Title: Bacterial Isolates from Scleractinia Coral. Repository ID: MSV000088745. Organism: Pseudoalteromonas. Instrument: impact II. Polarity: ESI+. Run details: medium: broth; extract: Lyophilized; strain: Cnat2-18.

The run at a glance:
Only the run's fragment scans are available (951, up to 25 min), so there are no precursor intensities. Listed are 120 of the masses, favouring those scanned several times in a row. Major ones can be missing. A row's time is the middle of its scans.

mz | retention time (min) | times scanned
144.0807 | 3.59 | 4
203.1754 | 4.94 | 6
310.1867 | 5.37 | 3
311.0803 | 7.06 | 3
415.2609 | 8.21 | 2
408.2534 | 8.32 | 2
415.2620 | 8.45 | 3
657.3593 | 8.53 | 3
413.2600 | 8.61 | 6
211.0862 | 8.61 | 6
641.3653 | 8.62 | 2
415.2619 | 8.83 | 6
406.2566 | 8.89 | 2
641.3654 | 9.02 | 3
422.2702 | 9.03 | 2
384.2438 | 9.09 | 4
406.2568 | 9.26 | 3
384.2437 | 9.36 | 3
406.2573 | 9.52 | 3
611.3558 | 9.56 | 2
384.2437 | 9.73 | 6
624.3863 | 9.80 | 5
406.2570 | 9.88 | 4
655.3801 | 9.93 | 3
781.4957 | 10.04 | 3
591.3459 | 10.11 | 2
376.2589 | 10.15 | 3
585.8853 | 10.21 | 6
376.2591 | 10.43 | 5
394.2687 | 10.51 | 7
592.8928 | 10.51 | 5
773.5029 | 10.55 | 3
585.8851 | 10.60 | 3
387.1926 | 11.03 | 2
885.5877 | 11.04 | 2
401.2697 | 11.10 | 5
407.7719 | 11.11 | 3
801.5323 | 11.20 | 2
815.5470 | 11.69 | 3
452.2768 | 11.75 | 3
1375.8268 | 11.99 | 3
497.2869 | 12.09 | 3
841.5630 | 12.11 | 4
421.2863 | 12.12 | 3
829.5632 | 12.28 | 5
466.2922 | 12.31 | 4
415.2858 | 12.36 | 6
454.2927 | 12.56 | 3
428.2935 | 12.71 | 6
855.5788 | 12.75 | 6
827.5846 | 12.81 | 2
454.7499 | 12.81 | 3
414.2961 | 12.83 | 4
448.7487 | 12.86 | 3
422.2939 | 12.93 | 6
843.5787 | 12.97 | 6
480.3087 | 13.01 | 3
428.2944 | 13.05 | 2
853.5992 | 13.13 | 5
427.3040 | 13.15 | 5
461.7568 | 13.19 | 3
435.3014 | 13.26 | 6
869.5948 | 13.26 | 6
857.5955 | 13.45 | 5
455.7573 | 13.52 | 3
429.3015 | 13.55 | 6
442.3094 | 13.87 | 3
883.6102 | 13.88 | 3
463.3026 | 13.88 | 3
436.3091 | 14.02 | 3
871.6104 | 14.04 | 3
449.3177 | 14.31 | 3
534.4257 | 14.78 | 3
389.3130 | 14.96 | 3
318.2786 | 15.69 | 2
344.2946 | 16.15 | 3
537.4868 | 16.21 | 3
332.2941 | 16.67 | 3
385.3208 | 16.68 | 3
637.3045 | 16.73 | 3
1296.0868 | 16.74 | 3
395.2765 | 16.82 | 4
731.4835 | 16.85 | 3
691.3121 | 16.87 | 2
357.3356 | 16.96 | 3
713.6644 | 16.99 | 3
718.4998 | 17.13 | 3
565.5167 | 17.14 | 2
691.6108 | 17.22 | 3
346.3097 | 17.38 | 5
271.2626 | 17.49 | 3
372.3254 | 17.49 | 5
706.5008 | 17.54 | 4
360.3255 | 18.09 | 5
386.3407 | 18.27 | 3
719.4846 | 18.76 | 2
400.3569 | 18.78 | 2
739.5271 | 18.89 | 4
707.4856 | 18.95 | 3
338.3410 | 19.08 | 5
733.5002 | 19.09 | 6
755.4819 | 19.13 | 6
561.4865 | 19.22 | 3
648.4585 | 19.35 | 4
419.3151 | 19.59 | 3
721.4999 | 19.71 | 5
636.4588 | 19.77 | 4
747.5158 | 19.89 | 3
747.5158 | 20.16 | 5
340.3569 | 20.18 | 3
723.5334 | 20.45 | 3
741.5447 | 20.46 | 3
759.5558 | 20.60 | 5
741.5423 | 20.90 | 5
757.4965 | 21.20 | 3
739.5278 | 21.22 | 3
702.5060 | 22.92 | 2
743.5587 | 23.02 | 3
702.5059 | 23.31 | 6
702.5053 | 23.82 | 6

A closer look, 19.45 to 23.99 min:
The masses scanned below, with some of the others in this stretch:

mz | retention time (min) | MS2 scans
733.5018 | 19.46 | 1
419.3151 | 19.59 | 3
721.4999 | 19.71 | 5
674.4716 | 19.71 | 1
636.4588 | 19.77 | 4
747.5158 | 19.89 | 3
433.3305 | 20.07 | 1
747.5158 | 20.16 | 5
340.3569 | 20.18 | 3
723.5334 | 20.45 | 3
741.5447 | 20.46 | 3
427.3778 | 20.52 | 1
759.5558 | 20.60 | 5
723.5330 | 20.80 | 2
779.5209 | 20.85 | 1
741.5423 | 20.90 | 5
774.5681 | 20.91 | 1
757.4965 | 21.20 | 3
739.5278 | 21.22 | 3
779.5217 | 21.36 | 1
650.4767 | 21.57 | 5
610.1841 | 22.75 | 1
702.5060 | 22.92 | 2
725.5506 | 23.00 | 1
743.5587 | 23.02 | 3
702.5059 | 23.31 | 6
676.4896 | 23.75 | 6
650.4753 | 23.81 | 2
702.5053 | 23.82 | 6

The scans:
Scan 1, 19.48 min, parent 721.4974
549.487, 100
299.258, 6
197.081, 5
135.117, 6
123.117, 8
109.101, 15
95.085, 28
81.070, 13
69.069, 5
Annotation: Likely formula C38H73O10P ([M+H]+, ion C38H74O10P+). Estimated probability 0.97. Likely class: Glycerophospholipids.
Peak assignments: 549.487: C35H65O4+; 299.258: C18H35O3+; 197.081: C10H13O4+; 135.117: C10H15+; 123.117: C9H15+; 109.101: C8H13+; 95.085: C7H11+; 81.070: C6H9+; 69.069: C5H9+

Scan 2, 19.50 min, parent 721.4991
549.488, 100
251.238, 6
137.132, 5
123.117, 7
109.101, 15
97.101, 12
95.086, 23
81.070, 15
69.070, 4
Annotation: Likely formula C38H73O10P ([M+H]+, ion C38H74O10P+). Estimated probability 0.96. Likely class: Glycerophospholipids.
Peak assignments: 549.488: C35H65O4+; 137.132: C10H17+; 123.117: C9H15+; 109.101: C8H13+; 97.101: C7H13+; 95.086: C7H11+; 81.070: C6H9+; 69.070: C5H9+

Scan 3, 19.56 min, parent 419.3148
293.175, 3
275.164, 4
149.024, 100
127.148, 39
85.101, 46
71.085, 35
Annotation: [M+H]+ of C26H42O4; probably Diisononyl phthalate, CC(C)CCCCCCOC(=O)c1ccccc1C(=O)OCCCCCCC(C)C or a near isomer. Estimated probability 0.75. Likely class: Benzene and substituted derivatives.
Peak assignments: 149.024: C8H5O3+; 127.148: C9H19+; 85.101: C6H13+; 71.085: C5H11+

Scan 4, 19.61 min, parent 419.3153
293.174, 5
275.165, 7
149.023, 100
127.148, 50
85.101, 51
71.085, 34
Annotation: [M+H]+ of C26H42O4; probably Diisononyl phthalate, CC(C)CCCCCCOC(=O)c1ccccc1C(=O)OCCCCCCC(C)C or a near isomer. Estimated probability 0.75. Likely class: Benzene and substituted derivatives.
Peak assignments: 293.174: C17H25O4+; 149.023: C8H5O3+; 127.148: C9H19+; 85.101: C6H13+; 71.085: C5H11+

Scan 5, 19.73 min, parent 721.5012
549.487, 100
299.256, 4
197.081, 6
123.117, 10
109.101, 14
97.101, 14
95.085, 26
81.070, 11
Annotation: Likely formula C38H73O10P ([M+H]+, ion C38H74O10P+). Estimated probability 0.96. Likely class: Glycerophospholipids.
Peak assignments: 549.487: C35H65O4+; 197.081: C10H13O4+; 123.117: C9H15+; 109.101: C8H13+; 97.101: C7H13+; 95.085: C7H11+; 81.070: C6H9+

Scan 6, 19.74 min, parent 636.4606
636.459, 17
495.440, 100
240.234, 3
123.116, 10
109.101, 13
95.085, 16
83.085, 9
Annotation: PE 28:0, C33H66NO8P, [M+H]+; phosphatidylethanolamine by its class-specific fragments.
Peak assignments: 636.459: C33H67NO8P+ precursor; 495.440: C31H59O4+; 123.116: C9H15+; 109.101: C8H13+; 95.085: C7H11+; 83.085: C6H11+

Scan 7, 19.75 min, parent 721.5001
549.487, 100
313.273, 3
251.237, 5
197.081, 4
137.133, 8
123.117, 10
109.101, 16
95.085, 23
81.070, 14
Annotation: Likely formula C38H73O10P ([M+H]+, ion C38H74O10P+). Estimated probability 0.96. Likely class: Glycerophospholipids.
Peak assignments: 549.487: C35H65O4+; 251.237: C17H31O+; 197.081: C10H13O4+; 137.133: C10H17+; 123.117: C9H15+; 109.101: C8H13+; 95.085: C7H11+; 81.070: C6H9+

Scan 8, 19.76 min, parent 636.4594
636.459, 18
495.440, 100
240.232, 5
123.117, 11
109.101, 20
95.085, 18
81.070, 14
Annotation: [M+H]+ of PE 28:0, C33H66NO8P (rule-based lipid annotation). Sum composition; the individual chains are not resolved.
Peak assignments: 636.459: C33H67NO8P+ precursor; 495.440: C31H59O4+; 240.232: C15H30NO+; 123.117: C9H15+; 109.101: C8H13+; 95.085: C7H11+; 81.070: C6H9+

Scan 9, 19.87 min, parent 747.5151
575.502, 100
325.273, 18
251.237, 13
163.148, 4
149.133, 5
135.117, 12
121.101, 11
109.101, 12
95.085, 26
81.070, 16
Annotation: Ion formula probably C40H76O10P+.
Peak assignments: 575.502: C37H67O4+; 325.273: C20H37O3+; 251.237: C17H31O+; 149.133: C11H17+; 135.117: C10H15+; 121.101: C9H13+; 109.101: C8H13+; 95.085: C7H11+; 81.070: C6H9+

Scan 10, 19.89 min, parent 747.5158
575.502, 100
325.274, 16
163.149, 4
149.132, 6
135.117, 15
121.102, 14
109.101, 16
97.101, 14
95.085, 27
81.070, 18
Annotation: Ion formula probably C40H76O10P+.
Peak assignments: 575.502: C37H67O4+; 325.274: C20H37O3+; 163.149: C12H19+; 149.132: C11H17+; 135.117: C10H15+; 121.102: C9H13+; 109.101: C8H13+; 97.101: C7H13+; 95.085: C7H11+; 81.070: C6H9+

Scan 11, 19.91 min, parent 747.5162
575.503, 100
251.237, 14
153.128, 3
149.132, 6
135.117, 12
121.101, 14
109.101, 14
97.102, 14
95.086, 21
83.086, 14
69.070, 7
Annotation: Ion formula probably C40H76O10P+.
Peak assignments: 575.503: C37H67O4+; 251.237: C17H31O+; 149.132: C11H17+; 135.117: C10H15+; 121.101: C9H13+; 109.101: C8H13+; 97.102: C7H13+; 95.086: C7H11+; 83.086: C6H11+; 69.070: C5H9+

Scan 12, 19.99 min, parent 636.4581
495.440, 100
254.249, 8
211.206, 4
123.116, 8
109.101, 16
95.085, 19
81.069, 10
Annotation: Level 3: PE 28:0 | C33H66NO8P | [M+H]+.
Peak assignments: 495.440: C31H59O4+; 211.206: C14H27O+; 123.116: C9H15+; 109.101: C8H13+; 95.085: C7H11+; 81.069: C6H9+

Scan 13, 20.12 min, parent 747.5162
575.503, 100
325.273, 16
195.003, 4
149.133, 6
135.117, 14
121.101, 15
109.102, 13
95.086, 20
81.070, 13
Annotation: Ion formula probably C40H76O10P+.
Peak assignments: 575.503: C37H67O4+; 325.273: C20H37O3+; 149.133: C11H17+; 135.117: C10H15+; 121.101: C9H13+; 109.102: C8H13+; 95.086: C7H11+; 81.070: C6H9+

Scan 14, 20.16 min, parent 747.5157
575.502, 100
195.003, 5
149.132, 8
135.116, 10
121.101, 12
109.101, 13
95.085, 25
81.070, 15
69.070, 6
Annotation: Ion formula probably C40H76O10P+.
Peak assignments: 575.502: C37H67O4+; 149.132: C11H17+; 135.116: C10H15+; 121.101: C9H13+; 109.101: C8H13+; 95.085: C7H11+; 81.070: C6H9+; 69.070: C5H9+

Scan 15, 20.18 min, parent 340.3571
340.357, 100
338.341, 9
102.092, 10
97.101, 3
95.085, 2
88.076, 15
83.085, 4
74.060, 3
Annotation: Tentatively Docosanamide, CCCCCCCCCCCCCCCCCCCCCC(N)=O or a related isomer (C22H45NO, [M+H]+). Estimated probability 0.67. Likely class: Fatty Acyls.
Peak assignments: 340.357: C22H46NO+ precursor; 102.092: C5H12NO+; 97.101: C7H13+; 95.085: C7H11+; 88.076: C4H10NO+; 83.085: C6H11+; 74.060: C3H8NO+

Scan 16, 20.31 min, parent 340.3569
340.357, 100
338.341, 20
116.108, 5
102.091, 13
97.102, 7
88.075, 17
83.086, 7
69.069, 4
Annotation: Likely formula C22H45NO ([M+H]+, ion C22H46NO+). Estimated probability 0.95.
Possible structures for C22H45NO [M+H]+ (probability): Docosanamide, CCCCCCCCCCCCCCCCCCCCCC(N)=O 0.41; something else 0.59
Peak assignments: 340.357: C22H46NO+ precursor; 102.091: C5H12NO+; 97.102: C7H13+; 88.075: C4H10NO+; 83.086: C6H11+; 69.069: C5H9+

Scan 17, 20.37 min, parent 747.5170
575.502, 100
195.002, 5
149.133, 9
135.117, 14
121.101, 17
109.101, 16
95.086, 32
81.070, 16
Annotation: Ion formula probably C40H76O10P+.
Peak assignments: 575.502: C37H67O4+; 149.133: C11H17+; 135.117: C10H15+; 121.101: C9H13+; 109.101: C8H13+; 95.086: C7H11+; 81.070: C6H9+

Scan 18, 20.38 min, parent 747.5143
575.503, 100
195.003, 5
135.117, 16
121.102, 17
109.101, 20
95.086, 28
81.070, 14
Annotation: Ion formula probably C40H76O10P+.
Peak assignments: 575.503: C37H67O4+; 135.117: C10H15+; 121.102: C9H13+; 109.101: C8H13+; 95.086: C7H11+; 81.070: C6H9+

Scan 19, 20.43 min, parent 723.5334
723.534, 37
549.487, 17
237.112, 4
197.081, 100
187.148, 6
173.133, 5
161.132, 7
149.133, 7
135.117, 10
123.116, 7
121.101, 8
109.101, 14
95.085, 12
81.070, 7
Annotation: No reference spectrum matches. Tentative formulas, best first: C49H71O4+ 0.60; C42H76O7P+ 0.11. The first would be C49H70O4 as [M+H]+. Under C49H71O4+: assigned product ions: 197.081 C10H13O4+, 187.148 C14H19+, 173.133 C13H17+, 161.132 C12H17+, 149.133 C11H17+, 135.117 C10H15+, 123.116 C9H15+, 121.101 C9H13+, 109.101 C8H13+, 95.085 C7H11+, 81.070 C6H9+.

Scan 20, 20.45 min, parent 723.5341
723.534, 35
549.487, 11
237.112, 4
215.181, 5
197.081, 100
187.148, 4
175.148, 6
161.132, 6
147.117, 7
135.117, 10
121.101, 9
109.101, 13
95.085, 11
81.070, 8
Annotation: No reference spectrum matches. No formula scored well. Low-mass fragments fit 161.132 C12H17+, 147.117 C11H15+, 135.117 C10H15+, 121.101 C9H13+, 109.101 C8H13+, 95.085 C7H11+, 81.070 C6H9+.

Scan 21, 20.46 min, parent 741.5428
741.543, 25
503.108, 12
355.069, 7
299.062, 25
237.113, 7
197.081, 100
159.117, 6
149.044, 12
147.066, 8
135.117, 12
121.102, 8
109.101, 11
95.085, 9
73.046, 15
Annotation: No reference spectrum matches. No formula scored well. Low-mass fragments fit 159.117 C12H15+, 149.044 C5H9O5+, 147.066 C7H7N4+, 135.117 C10H15+, 109.101 C8H13+, 95.085 C7H11+.

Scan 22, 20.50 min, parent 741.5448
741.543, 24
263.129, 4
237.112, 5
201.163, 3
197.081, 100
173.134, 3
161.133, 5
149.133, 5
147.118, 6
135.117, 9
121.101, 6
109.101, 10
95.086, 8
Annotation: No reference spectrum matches. No formula scored well. Low-mass fragments fit 149.133 C11H17+, 135.117 C10H15+, 121.101 C9H13+, 109.101 C8H13+, 95.086 C7H11+.

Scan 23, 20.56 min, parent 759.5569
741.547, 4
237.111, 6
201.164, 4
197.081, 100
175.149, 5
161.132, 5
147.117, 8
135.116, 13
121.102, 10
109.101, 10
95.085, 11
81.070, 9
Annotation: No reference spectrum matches. No formula scored well. Low-mass fragments fit 161.132 C12H17+, 147.117 C11H15+, 135.116 C10H15+, 109.101 C8H13+, 95.085 C7H11+, 81.070 C6H9+.

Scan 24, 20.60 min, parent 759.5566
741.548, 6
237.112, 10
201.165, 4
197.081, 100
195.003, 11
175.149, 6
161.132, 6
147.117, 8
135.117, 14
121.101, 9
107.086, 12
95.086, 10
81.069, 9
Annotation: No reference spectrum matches. No formula scored well. Low-mass fragments fit 161.132 C12H17+, 147.117 C11H15+, 135.117 C10H15+, 121.101 C9H13+, 107.086 C8H11+, 95.086 C7H11+.

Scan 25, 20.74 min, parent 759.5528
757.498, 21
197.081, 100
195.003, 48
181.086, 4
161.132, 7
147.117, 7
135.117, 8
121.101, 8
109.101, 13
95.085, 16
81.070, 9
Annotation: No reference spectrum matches. No formula scored well. Low-mass fragments fit 147.117 C11H15+, 135.117 C10H15+, 121.101 C9H13+, 95.085 C7H11+, 81.070 C6H9+.

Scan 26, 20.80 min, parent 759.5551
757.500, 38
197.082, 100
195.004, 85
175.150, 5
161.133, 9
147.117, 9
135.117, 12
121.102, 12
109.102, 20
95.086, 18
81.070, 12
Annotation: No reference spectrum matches. No formula scored well. Low-mass fragments fit 135.117 C10H15+, 109.102 C8H13+, 95.086 C7H11+, 81.070 C6H9+.

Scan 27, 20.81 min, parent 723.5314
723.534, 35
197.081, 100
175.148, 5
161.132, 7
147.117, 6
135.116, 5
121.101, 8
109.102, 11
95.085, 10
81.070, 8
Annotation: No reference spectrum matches. Tentative formulas, best first: C42H76O7P+ 0.82. The first would be C42H75O7P as [M+H]+. Under C42H76O7P+: assigned ions: 197.081 C10H13O4+, 175.148 C13H19+, 161.132 C12H17+, 147.117 C11H15+, 135.116 C10H15+, 121.101 C9H13+, 109.102 C8H13+, 95.085 C7H11+, 81.070 C6H9+.

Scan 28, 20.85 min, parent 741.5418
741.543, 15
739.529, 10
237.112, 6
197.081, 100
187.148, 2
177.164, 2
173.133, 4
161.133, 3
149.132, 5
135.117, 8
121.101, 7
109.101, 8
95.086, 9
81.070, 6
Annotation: Ion formula probably C42H78O8P+. This ion alone may not settle the call. Estimated probability 0.72.
Peak assignments: 741.543: C42H78O8P+ precursor; 237.112: C13H17O4+; 197.081: C10H13O4+; 173.133: C13H17+; 149.132: C11H17+; 135.117: C10H15+; 121.101: C9H13+; 109.101: C8H13+; 95.086: C7H11+; 81.070: C6H9+

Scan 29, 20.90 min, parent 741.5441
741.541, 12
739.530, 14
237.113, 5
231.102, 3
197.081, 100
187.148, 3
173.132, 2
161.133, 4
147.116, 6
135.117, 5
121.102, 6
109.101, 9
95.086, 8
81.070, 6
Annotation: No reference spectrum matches. No formula scored well. Low-mass fragments fit 147.116 C11H15+, 109.101 C8H13+, 81.070 C6H9+.

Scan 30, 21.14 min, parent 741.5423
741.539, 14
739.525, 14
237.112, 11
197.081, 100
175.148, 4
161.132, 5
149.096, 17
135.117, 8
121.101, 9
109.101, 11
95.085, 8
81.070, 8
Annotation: Ion formula probably C42H78O8P+. This ion alone may not settle the call. Estimated probability 0.62.
Peak assignments: 741.539: C42H78O8P+ precursor; 237.112: C13H17O4+; 197.081: C10H13O4+; 161.132: C12H17+; 149.096: C10H13O+; 135.117: C10H15+; 121.101: C9H13+; 109.101: C8H13+; 95.085: C7H11+; 81.070: C6H9+

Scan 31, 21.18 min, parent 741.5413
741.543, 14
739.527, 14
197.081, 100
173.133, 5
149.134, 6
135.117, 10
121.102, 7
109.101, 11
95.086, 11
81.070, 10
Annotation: Ion formula probably C42H78O8P+. This ion alone may not settle the call. Estimated probability 0.61.
Peak assignments: 741.543: C42H78O8P+ precursor; 197.081: C10H13O4+; 173.133: C13H17+; 135.117: C10H15+; 121.102: C9H13+; 109.101: C8H13+; 95.086: C7H11+; 81.070: C6H9+

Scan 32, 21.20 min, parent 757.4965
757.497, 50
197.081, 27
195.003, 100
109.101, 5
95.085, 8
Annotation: Likely formula C39H75O10P ([M+Na]+, ion C39H75NaO10P+). Estimated probability 0.90. Likely class: Glycerophospholipids. A better scan would help confirm this.
Peak assignments: 757.497: C39H75NaO10P+ precursor; 197.081: C10H13O4+; 195.003: C3H9NaO6P+; 109.101: C8H13+; 95.085: C7H11+

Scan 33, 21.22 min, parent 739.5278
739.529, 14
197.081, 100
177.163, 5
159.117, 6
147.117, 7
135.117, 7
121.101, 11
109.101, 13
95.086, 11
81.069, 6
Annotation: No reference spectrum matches. No formula scored well. Low-mass fragments fit 159.117 C12H15+, 147.117 C11H15+, 121.101 C9H13+, 109.101 C8H13+, 95.086 C7H11+.

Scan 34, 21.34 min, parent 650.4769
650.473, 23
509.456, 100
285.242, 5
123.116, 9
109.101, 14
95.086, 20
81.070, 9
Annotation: Fragments are those of a phosphatidylethanolamine. Mass fits PE 29:0, C34H68NO8P, as [M+H]+.
Peak assignments: 650.473: C34H69NO8P+ precursor; 509.456: C32H61O4+; 285.242: C17H33O3+; 123.116: C9H15+; 109.101: C8H13+; 95.086: C7H11+; 81.070: C6H9+

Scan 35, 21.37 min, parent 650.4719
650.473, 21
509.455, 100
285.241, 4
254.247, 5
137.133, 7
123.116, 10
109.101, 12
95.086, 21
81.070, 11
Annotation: Level 3: PE 29:0 | C34H68NO8P | [M+H]+.
Peak assignments: 650.473: C34H69NO8P+ precursor; 509.455: C32H61O4+; 137.133: C10H17+; 123.116: C9H15+; 109.101: C8H13+; 95.086: C7H11+; 81.070: C6H9+

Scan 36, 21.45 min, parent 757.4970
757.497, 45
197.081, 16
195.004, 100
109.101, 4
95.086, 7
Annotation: Likely formula C39H75O10P ([M+Na]+, ion C39H75NaO10P+). Estimated probability 0.97. Likely class: Glycerophospholipids.
Peak assignments: 757.497: C39H75NaO10P+ precursor; 197.081: C10H13O4+; 195.004: C3H9NaO6P+; 109.101: C8H13+; 95.086: C7H11+

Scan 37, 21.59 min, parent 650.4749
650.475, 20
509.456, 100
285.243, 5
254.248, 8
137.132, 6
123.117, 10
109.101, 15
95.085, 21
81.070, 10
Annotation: phosphatidylethanolamine; PE 29:0; C34H68NO8P; [M+H]+.
Peak assignments: 650.475: C34H69NO8P+ precursor; 509.456: C32H61O4+; 285.243: C17H33O3+; 254.248: C16H32NO+; 137.132: C10H17+; 123.117: C9H15+; 109.101: C8H13+; 95.085: C7H11+; 81.070: C6H9+

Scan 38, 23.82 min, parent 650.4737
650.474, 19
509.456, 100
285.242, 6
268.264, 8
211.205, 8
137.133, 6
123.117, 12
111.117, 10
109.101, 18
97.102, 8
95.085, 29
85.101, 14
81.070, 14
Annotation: PE 29:0, C34H68NO8P, [M+H]+; phosphatidylethanolamine by its class-specific fragments. Only the total of carbons and double bonds is known.
Peak assignments: 650.474: C34H69NO8P+ precursor; 509.456: C32H61O4+; 285.242: C17H33O3+; 268.264: C17H34NO+; 211.205: C14H27O+; 137.133: C10H17+; 123.117: C9H15+; 111.117: C8H15+; 109.101: C8H13+; 97.102: C7H13+; 95.085: C7H11+; 85.101: C6H13+; 81.070: C6H9+

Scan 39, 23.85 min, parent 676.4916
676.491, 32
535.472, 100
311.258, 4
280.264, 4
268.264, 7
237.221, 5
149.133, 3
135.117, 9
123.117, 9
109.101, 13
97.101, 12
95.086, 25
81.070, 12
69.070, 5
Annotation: Level 3: PE 31:1 | C36H70NO8P | [M+H]+. Sum composition; the individual chains are not resolved.
Peak assignments: 676.491: C36H71NO8P+ precursor; 535.472: C34H63O4+; 268.264: C17H34NO+; 237.221: C16H29O+; 135.117: C10H15+; 123.117: C9H15+; 109.101: C8H13+; 97.101: C7H13+; 95.086: C7H11+; 81.070: C6H9+; 69.070: C5H9+

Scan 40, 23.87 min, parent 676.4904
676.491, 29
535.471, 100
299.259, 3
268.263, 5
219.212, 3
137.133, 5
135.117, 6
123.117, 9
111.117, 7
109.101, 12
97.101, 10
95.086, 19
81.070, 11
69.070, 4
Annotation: Level 3: PE 31:1 | C36H70NO8P | [M+H]+. Only the total of carbons and double bonds is known.
Peak assignments: 676.491: C36H71NO8P+ precursor; 535.471: C34H63O4+; 268.263: C17H34NO+; 137.133: C10H17+; 135.117: C10H15+; 123.117: C9H15+; 111.117: C8H15+; 109.101: C8H13+; 97.101: C7H13+; 95.086: C7H11+; 81.070: C6H9+; 69.070: C5H9+

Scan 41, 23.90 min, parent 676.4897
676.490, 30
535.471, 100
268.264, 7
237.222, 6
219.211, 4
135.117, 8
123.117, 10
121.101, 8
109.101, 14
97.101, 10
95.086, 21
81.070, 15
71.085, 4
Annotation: Lipid: PE 31:1 (C36H70NO8P, [M+H]+).
Peak assignments: 676.490: C36H71NO8P+ precursor; 535.471: C34H63O4+; 268.264: C17H34NO+; 237.222: C16H29O+; 135.117: C10H15+; 123.117: C9H15+; 121.101: C9H13+; 109.101: C8H13+; 97.101: C7H13+; 95.086: C7H11+; 81.070: C6H9+

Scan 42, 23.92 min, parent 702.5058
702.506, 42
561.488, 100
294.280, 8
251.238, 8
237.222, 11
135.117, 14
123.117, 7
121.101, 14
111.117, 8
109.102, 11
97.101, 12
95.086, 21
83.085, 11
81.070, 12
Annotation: PE 33:2, C38H72NO8P, [M+H]+; phosphatidylethanolamine by its class-specific fragments.
Peak assignments: 702.506: C38H73NO8P+ precursor; 561.488: C36H65O4+; 294.280: C19H36NO+; 237.222: C16H29O+; 135.117: C10H15+; 123.117: C9H15+; 121.101: C9H13+; 111.117: C8H15+; 109.102: C8H13+; 97.101: C7H13+; 95.086: C7H11+; 83.085: C6H11+; 81.070: C6H9+

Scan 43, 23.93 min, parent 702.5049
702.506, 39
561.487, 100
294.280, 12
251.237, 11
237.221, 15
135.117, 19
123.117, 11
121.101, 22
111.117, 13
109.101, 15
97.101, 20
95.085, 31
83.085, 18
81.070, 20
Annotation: Lipid: PE 33:2 (C38H72NO8P, [M+H]+).
Peak assignments: 702.506: C38H73NO8P+ precursor; 561.487: C36H65O4+; 294.280: C19H36NO+; 251.237: C17H31O+; 237.221: C16H29O+; 135.117: C10H15+; 123.117: C9H15+; 121.101: C9H13+; 111.117: C8H15+; 109.101: C8H13+; 97.101: C7H13+; 95.085: C7H11+; 83.085: C6H11+; 81.070: C6H9+

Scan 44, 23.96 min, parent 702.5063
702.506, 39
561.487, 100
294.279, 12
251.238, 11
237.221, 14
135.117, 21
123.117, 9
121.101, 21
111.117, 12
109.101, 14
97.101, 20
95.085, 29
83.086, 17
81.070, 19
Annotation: PE 33:2, C38H72NO8P, [M+H]+; phosphatidylethanolamine by its class-specific fragments. Only the total of carbons and double bonds is known.
Peak assignments: 702.506: C38H73NO8P+ precursor; 561.487: C36H65O4+; 294.279: C19H36NO+; 251.238: C17H31O+; 237.221: C16H29O+; 135.117: C10H15+; 123.117: C9H15+; 121.101: C9H13+; 111.117: C8H15+; 109.101: C8H13+; 97.101: C7H13+; 95.085: C7H11+; 83.086: C6H11+; 81.070: C6H9+

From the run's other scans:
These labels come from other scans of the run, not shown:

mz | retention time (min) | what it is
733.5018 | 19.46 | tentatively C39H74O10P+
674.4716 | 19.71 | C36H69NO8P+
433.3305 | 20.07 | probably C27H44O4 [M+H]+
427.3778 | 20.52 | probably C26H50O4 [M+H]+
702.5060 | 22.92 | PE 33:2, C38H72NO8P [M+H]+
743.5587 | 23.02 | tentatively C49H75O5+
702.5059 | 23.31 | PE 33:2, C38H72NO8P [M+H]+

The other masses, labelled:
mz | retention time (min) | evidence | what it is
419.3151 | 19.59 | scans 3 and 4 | likely Diisononyl phthalate or an isomer, C26H42O4 [M+H]+, usually a lab contaminant
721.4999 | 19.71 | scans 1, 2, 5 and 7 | probably C38H73O10P [M+H]+
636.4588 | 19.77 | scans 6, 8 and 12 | PE 28:0, C33H66NO8P [M+H]+
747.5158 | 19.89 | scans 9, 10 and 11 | tentatively C40H76O10P+
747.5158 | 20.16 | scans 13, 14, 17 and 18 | tentatively C40H76O10P+
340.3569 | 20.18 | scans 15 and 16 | tentatively Docosanamide or an isomer, C22H45NO [M+H]+, usually a lab contaminant
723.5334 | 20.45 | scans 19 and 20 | no label
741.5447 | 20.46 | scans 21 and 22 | no label
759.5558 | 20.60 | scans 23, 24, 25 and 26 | no label
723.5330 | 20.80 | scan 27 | no label
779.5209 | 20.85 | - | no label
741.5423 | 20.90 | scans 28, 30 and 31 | tentatively C42H78O8P+
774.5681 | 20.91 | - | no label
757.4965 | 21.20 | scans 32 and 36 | probably C39H75O10P [M+Na]+
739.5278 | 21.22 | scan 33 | no label
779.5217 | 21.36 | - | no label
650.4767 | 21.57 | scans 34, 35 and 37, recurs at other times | PE 29:0, C34H68NO8P [M+H]+ (perhaps background, or a peak's tail)
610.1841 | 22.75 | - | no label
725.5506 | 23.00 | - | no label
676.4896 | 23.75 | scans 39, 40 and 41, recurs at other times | PE 31:1, C36H70NO8P [M+H]+ (perhaps background, or a peak's tail)
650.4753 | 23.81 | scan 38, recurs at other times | PE 29:0, C34H68NO8P [M+H]+ (perhaps background, or a peak's tail)
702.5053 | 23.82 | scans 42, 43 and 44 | PE 33:2, C38H72NO8P [M+H]+